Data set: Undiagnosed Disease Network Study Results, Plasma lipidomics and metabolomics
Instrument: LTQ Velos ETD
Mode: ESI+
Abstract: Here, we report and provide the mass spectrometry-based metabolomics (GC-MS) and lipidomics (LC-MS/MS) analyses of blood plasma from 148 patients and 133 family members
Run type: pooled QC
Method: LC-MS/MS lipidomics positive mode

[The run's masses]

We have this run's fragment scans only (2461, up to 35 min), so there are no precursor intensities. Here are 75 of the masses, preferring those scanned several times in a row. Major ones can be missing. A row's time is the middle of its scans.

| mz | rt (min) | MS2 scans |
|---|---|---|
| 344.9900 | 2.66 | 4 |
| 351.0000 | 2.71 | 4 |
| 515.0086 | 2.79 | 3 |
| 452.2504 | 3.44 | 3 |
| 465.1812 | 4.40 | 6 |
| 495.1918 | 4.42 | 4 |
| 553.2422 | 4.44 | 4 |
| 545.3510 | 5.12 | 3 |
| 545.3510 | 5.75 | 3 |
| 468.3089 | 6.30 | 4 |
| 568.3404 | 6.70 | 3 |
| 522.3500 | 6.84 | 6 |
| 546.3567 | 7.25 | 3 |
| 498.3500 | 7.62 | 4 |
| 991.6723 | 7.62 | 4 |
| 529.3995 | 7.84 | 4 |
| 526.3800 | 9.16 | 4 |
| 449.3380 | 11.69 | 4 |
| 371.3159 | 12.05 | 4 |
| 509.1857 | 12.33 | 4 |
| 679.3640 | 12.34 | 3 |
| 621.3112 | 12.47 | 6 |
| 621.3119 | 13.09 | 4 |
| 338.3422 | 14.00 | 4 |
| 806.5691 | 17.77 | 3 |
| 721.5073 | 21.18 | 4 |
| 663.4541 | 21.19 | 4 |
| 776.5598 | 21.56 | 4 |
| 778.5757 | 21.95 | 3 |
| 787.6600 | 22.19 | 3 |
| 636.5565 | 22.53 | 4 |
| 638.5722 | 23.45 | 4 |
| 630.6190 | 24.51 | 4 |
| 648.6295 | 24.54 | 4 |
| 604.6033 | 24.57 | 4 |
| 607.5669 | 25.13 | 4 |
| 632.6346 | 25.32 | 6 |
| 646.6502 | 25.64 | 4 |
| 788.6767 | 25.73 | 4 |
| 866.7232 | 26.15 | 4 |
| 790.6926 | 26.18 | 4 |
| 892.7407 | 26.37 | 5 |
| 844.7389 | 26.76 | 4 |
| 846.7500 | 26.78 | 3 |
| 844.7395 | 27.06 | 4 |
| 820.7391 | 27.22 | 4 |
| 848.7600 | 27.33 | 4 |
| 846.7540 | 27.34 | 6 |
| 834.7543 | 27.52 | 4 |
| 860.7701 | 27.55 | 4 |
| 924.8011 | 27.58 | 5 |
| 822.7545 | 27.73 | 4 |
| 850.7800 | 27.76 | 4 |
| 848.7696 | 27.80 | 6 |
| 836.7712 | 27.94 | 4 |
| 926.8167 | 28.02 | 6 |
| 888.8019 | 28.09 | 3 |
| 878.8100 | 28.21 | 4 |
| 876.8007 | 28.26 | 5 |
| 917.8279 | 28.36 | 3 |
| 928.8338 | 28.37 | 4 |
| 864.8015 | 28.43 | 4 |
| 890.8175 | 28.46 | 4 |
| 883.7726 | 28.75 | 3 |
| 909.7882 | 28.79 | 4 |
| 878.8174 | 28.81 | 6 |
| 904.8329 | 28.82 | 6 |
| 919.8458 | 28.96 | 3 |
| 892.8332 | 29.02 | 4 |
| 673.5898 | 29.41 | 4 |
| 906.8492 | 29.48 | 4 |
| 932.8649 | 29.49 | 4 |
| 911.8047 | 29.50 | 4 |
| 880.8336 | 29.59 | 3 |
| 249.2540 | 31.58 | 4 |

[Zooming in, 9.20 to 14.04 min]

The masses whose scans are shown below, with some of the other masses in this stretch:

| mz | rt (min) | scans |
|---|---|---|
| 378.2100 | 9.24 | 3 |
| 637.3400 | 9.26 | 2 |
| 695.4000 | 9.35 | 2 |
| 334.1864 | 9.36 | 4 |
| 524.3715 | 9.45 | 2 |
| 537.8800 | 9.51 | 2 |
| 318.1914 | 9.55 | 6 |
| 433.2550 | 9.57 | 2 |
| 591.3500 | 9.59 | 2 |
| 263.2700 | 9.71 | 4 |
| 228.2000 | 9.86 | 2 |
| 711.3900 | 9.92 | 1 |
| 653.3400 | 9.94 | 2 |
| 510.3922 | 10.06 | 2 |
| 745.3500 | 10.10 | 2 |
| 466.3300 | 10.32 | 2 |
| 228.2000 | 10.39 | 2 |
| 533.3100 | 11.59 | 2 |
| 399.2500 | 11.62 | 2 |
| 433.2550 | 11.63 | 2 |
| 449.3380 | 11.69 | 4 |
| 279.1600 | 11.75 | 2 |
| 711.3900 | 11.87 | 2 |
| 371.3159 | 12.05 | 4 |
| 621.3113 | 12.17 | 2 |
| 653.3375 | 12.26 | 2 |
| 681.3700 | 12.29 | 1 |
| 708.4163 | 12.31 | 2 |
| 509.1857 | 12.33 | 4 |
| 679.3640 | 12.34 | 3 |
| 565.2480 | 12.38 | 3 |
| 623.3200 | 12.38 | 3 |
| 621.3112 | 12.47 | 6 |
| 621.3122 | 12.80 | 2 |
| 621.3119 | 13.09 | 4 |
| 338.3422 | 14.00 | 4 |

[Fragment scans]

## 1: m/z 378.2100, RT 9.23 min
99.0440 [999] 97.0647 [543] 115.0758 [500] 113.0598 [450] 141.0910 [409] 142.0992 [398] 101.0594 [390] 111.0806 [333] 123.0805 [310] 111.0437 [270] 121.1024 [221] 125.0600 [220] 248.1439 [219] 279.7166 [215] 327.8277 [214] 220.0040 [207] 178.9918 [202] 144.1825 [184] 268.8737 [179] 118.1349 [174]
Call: Fragments with one fitting formula: 125.0600 C7H9O2+, 115.0758 C6H11O2+, 113.0598 C6H9O2+, 111.0806 C7H11O+. Ranked ion formulas (unconfirmed): C21H32NO3S+ 0.45.

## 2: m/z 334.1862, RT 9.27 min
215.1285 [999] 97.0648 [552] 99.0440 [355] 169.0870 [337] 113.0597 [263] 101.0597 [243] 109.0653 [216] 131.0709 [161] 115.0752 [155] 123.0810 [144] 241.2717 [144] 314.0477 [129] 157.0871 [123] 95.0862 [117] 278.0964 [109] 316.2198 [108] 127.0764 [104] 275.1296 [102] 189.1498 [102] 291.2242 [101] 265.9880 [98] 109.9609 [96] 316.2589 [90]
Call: Tentative composition C15H28NO7+. This spectrum alone may not be enough to confirm it. Confidence 0.81.
Annotated peaks:
  215.1285: C11H19O4+
  169.0870: C9H13O3+
  157.0871: C8H13O3+
  131.0709: C6H11O3+
  127.0764: C7H11O2+
  123.0810: C8H11O+
  115.0752: C6H11O2+
  113.0597: C6H9O2+
  109.0653: C7H9O+
  101.0597: C5H9O2+
  99.0440: C5H7O2+
  97.0648: C6H9O+
  95.0862: C7H11+

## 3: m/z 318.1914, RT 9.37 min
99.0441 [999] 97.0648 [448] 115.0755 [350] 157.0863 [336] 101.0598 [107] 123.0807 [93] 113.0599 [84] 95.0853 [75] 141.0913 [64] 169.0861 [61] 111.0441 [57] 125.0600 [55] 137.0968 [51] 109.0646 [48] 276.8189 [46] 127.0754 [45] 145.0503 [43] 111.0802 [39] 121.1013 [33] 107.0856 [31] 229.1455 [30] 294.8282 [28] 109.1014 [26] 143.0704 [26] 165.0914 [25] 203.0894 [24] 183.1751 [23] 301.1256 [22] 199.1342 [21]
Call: Ion C15H28NO6+, likely [M+NH4]+ of C15H24O6; structure open. Confidence 0.87.
Annotated peaks:
  169.0861: C9H13O3+
  157.0863: C8H13O3+
  145.0503: C6H9O4+
  141.0913: C8H13O2+
  137.0968: C9H13O+
  127.0754: C7H11O2+
  125.0600: C7H9O2+
  123.0807: C8H11O+
  115.0755: C6H11O2+
  113.0599: C6H9O2+
  111.0441: C6H7O2+
  109.0646: C7H9O+
  101.0598: C5H9O2+
  99.0441: C5H7O2+
  97.0648: C6H9O+
  95.0853: C7H11+
Chance of each structure for C15H24O6 [M+NH4]+:
  CC=COC1C(C2COC(C)(C)O2)OC2OC(C)(C)OC21, p=11%
  none of these, p=89%

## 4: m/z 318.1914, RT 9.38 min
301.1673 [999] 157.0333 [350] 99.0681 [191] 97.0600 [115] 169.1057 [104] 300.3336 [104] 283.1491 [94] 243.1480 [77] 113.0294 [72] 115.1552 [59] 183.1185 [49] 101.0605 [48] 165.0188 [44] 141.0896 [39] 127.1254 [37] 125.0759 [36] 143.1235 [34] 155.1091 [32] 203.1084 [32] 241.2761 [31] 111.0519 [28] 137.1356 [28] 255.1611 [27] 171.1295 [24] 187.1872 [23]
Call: Tentative composition C15H28NO6+. A better scan would help confirm this.

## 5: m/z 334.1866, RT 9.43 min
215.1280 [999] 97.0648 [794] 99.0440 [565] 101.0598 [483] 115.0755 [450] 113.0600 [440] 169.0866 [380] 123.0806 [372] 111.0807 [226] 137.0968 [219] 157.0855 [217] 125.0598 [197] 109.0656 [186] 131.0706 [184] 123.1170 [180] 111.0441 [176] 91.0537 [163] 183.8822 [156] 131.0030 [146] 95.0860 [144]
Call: Tentative composition C15H28NO7+. This spectrum alone may not be enough to confirm it. Confidence 0.81.
Annotated peaks:
  215.1280: C11H19O4+
  169.0866: C9H13O3+
  157.0855: C8H13O3+
  137.0968: C9H13O+
  131.0706: C6H11O3+
  125.0598: C7H9O2+
  123.1170: C9H15+
  123.0806: C8H11O+
  115.0755: C6H11O2+
  113.0600: C6H9O2+
  111.0807: C7H11O+
  111.0441: C6H7O2+
  109.0656: C7H9O+
  101.0598: C5H9O2+
  99.0440: C5H7O2+
  97.0648: C6H9O+
  95.0860: C7H11+
  91.0537: C7H7+

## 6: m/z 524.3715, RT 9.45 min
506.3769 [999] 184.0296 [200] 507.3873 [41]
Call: Ion formula C26H55NO7P+; adduct and structure open. Much of the strong signal is not assigned to this ion.

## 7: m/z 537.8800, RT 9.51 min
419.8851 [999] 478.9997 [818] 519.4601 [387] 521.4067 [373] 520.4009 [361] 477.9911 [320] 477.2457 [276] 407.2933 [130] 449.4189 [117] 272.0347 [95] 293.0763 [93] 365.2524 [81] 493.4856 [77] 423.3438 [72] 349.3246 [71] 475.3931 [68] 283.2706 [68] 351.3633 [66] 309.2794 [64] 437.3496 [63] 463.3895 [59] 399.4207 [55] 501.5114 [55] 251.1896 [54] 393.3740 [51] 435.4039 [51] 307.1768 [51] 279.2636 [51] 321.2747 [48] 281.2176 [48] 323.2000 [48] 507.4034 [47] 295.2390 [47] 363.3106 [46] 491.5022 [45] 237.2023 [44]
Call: Reads as inorganic or metal-containing ion. A better scan would help confirm this. Confidence 0.78.

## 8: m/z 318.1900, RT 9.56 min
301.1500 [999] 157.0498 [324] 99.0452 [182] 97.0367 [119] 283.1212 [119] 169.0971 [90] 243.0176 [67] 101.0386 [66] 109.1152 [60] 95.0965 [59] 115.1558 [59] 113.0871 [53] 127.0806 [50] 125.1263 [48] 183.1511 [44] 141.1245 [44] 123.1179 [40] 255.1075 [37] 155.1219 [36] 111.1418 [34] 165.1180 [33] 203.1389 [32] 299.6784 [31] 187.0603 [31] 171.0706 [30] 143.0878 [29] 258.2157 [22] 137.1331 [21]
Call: Ion formula C15H28NO6+; adduct and structure open. A better scan would help confirm this.

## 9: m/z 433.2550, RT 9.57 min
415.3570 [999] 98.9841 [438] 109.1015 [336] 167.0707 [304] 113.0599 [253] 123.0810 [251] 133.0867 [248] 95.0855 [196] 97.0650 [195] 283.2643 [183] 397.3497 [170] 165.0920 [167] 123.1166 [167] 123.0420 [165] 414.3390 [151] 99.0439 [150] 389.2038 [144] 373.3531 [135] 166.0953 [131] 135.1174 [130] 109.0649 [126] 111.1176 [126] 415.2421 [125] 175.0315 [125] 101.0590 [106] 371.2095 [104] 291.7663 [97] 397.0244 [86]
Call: Fragments with one fitting formula: 165.0920 C10H13O2+, 135.1174 C10H15+, 133.0867 C6H13O3+, 123.1166 C9H15+, 123.0810 C8H11O+, 113.0599 C6H9O2+, 111.1176 C8H15+, 109.1015 C8H13+, 109.0649 C7H9O+, 97.0650 C6H9O+, 95.0855 C7H11+. Often a marker: 133.0867 (polyethylene glycol unit); isomers are possible.

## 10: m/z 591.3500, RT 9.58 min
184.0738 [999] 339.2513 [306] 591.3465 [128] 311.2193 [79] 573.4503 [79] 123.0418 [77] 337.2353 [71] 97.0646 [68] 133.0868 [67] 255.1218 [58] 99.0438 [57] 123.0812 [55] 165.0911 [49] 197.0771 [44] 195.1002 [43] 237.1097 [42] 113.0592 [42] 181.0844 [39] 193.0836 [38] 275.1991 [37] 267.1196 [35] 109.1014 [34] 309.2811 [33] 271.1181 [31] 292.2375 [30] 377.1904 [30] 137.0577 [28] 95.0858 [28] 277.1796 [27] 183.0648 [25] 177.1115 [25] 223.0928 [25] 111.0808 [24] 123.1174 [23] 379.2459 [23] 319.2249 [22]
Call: Fragments with one fitting formula: 133.0868 C6H13O3+, 123.0812 C8H11O+.

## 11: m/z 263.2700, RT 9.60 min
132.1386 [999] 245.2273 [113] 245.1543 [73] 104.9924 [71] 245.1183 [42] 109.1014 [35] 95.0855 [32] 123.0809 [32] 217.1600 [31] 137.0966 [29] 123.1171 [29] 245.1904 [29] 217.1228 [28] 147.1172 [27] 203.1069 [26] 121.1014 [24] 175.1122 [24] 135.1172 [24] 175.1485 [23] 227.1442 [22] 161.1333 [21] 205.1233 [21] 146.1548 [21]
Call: Tentative composition C14H35N2O2+. Confidence 0.74.
Annotated peaks:
  132.1386: C7H18NO+

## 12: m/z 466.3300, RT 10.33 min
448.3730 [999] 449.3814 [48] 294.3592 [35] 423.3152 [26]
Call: Ion formula C23H49NO6P+; adduct and structure open. A better scan would help confirm this. Much of the strong signal is not assigned to this ion.

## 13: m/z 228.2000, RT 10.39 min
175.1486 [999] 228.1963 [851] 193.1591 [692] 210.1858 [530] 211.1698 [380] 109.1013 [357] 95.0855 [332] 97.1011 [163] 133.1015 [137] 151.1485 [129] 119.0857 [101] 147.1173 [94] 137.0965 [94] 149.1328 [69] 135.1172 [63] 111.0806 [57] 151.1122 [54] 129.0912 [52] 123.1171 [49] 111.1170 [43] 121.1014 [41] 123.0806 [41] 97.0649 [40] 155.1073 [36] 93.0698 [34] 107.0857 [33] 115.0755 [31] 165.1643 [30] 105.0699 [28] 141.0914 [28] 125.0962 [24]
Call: Not annotated.

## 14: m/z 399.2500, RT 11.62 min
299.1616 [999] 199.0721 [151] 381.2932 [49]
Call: [M+H]+ of C18H39O7P, probably Tri(butoxyethyl)phosphate, CCCCOCCOP(=O)(OCCOCCCC)OCCOCCCC. A better scan would help confirm this. Confidence 0.85.
Annotated peaks:
  299.1616: C12H28O6P+
Chance of each structure for C18H39O7P [M+H]+:
  Tri(butoxyethyl)phosphate, CCCCOCCOP(=O)(OCCOCCCC)OCCOCCCC, p=85%
  none of these, p=15%

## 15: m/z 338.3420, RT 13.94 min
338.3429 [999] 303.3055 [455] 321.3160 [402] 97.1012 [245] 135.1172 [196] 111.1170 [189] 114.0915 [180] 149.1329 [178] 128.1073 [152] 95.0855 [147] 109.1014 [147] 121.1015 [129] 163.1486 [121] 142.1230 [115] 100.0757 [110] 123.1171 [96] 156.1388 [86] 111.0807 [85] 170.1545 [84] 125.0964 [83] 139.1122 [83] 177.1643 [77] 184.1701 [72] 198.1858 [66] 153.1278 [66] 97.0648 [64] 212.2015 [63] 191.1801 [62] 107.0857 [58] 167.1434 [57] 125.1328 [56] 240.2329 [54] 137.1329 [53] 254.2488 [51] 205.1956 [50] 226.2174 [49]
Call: Ion C22H44NO+, likely [M+H]+ of C22H43NO; structure open. Confidence 0.97. Likely class: Fatty Acyls.
Annotated peaks:
  338.3429: C22H44NO+ precursor
  321.3160: C22H41O+ (NH3 lost)
  303.3055: C22H39+ (H2O + NH3 lost)
  254.2488: C16H32NO+ (C6H12 lost)
  240.2329: C15H30NO+ (C7H14 lost)
  226.2174: C14H28NO+
  212.2015: C13H26NO+
  198.1858: C12H24NO+
  184.1701: C11H22NO+
  177.1643: C13H21+
  170.1545: C10H20NO+
  167.1434: C11H19O+
  163.1486: C12H19+
  156.1388: C9H18NO+
  153.1278: C10H17O+
  149.1329: C11H17+
  142.1230: C8H16NO+
  139.1122: C9H15O+
  137.1329: C10H17+
  135.1172: C10H15+
  128.1073: C7H14NO+
  125.1328: C9H17+
  125.0964: C8H13O+
  123.1171: C9H15+
  121.1015: C9H13+
  114.0915: C6H12NO+
  111.1170: C8H15+
  111.0807: C7H11O+
  109.1014: C8H13+
  107.0857: C8H11+
  100.0757: C5H10NO+
  97.1012: C7H13+
  97.0648: C6H9O+
  95.0855: C7H11+

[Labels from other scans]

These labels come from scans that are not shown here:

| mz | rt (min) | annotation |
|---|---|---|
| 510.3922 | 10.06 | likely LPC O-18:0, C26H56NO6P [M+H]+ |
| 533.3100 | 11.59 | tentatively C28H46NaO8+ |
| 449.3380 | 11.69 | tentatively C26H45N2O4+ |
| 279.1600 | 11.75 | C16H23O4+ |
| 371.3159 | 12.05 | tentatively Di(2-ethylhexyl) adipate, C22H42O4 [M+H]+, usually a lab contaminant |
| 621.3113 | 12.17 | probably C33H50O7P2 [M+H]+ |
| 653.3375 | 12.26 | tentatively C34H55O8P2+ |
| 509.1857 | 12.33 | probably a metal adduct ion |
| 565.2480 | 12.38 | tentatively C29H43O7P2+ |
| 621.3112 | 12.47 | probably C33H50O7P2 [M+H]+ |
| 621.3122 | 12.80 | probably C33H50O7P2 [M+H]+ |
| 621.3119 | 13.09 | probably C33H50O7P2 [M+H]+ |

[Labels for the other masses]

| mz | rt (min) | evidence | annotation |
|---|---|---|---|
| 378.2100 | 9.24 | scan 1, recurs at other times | unlabelled (perhaps background, or a peak's tail) |
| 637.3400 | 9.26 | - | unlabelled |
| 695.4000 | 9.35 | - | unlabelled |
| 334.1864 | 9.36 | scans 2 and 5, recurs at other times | tentatively C15H28NO7+ (perhaps background, or a peak's tail) |
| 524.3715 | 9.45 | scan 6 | probably C26H55NO7P+ (the spectrum may be mixed) |
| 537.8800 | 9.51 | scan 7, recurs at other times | probably an inorganic or metal-containing ion (perhaps background, or a peak's tail) |
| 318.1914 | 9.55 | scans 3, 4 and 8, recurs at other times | probably C15H24O6 [M+NH4]+ (perhaps background, or a peak's tail) |
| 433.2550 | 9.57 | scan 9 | unlabelled |
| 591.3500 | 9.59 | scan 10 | unlabelled |
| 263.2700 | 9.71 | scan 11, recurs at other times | tentatively C14H35N2O2+ (perhaps background, or a peak's tail) |
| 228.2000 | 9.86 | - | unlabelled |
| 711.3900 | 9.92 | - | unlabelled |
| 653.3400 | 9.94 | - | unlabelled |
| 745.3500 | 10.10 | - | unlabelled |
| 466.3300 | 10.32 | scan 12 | probably C23H49NO6P+ (the spectrum may be mixed) |
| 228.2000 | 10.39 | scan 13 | unlabelled |
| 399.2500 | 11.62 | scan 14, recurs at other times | likely Tri(butoxyethyl)phosphate, C18H39O7P [M+H]+, usually a lab contaminant (perhaps background, or a peak's tail) |
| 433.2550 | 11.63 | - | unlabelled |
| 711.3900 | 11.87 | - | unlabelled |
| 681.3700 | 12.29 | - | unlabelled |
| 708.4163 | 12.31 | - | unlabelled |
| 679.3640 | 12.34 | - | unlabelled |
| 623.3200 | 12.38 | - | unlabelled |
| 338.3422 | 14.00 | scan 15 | probably C22H43NO [M+H]+ |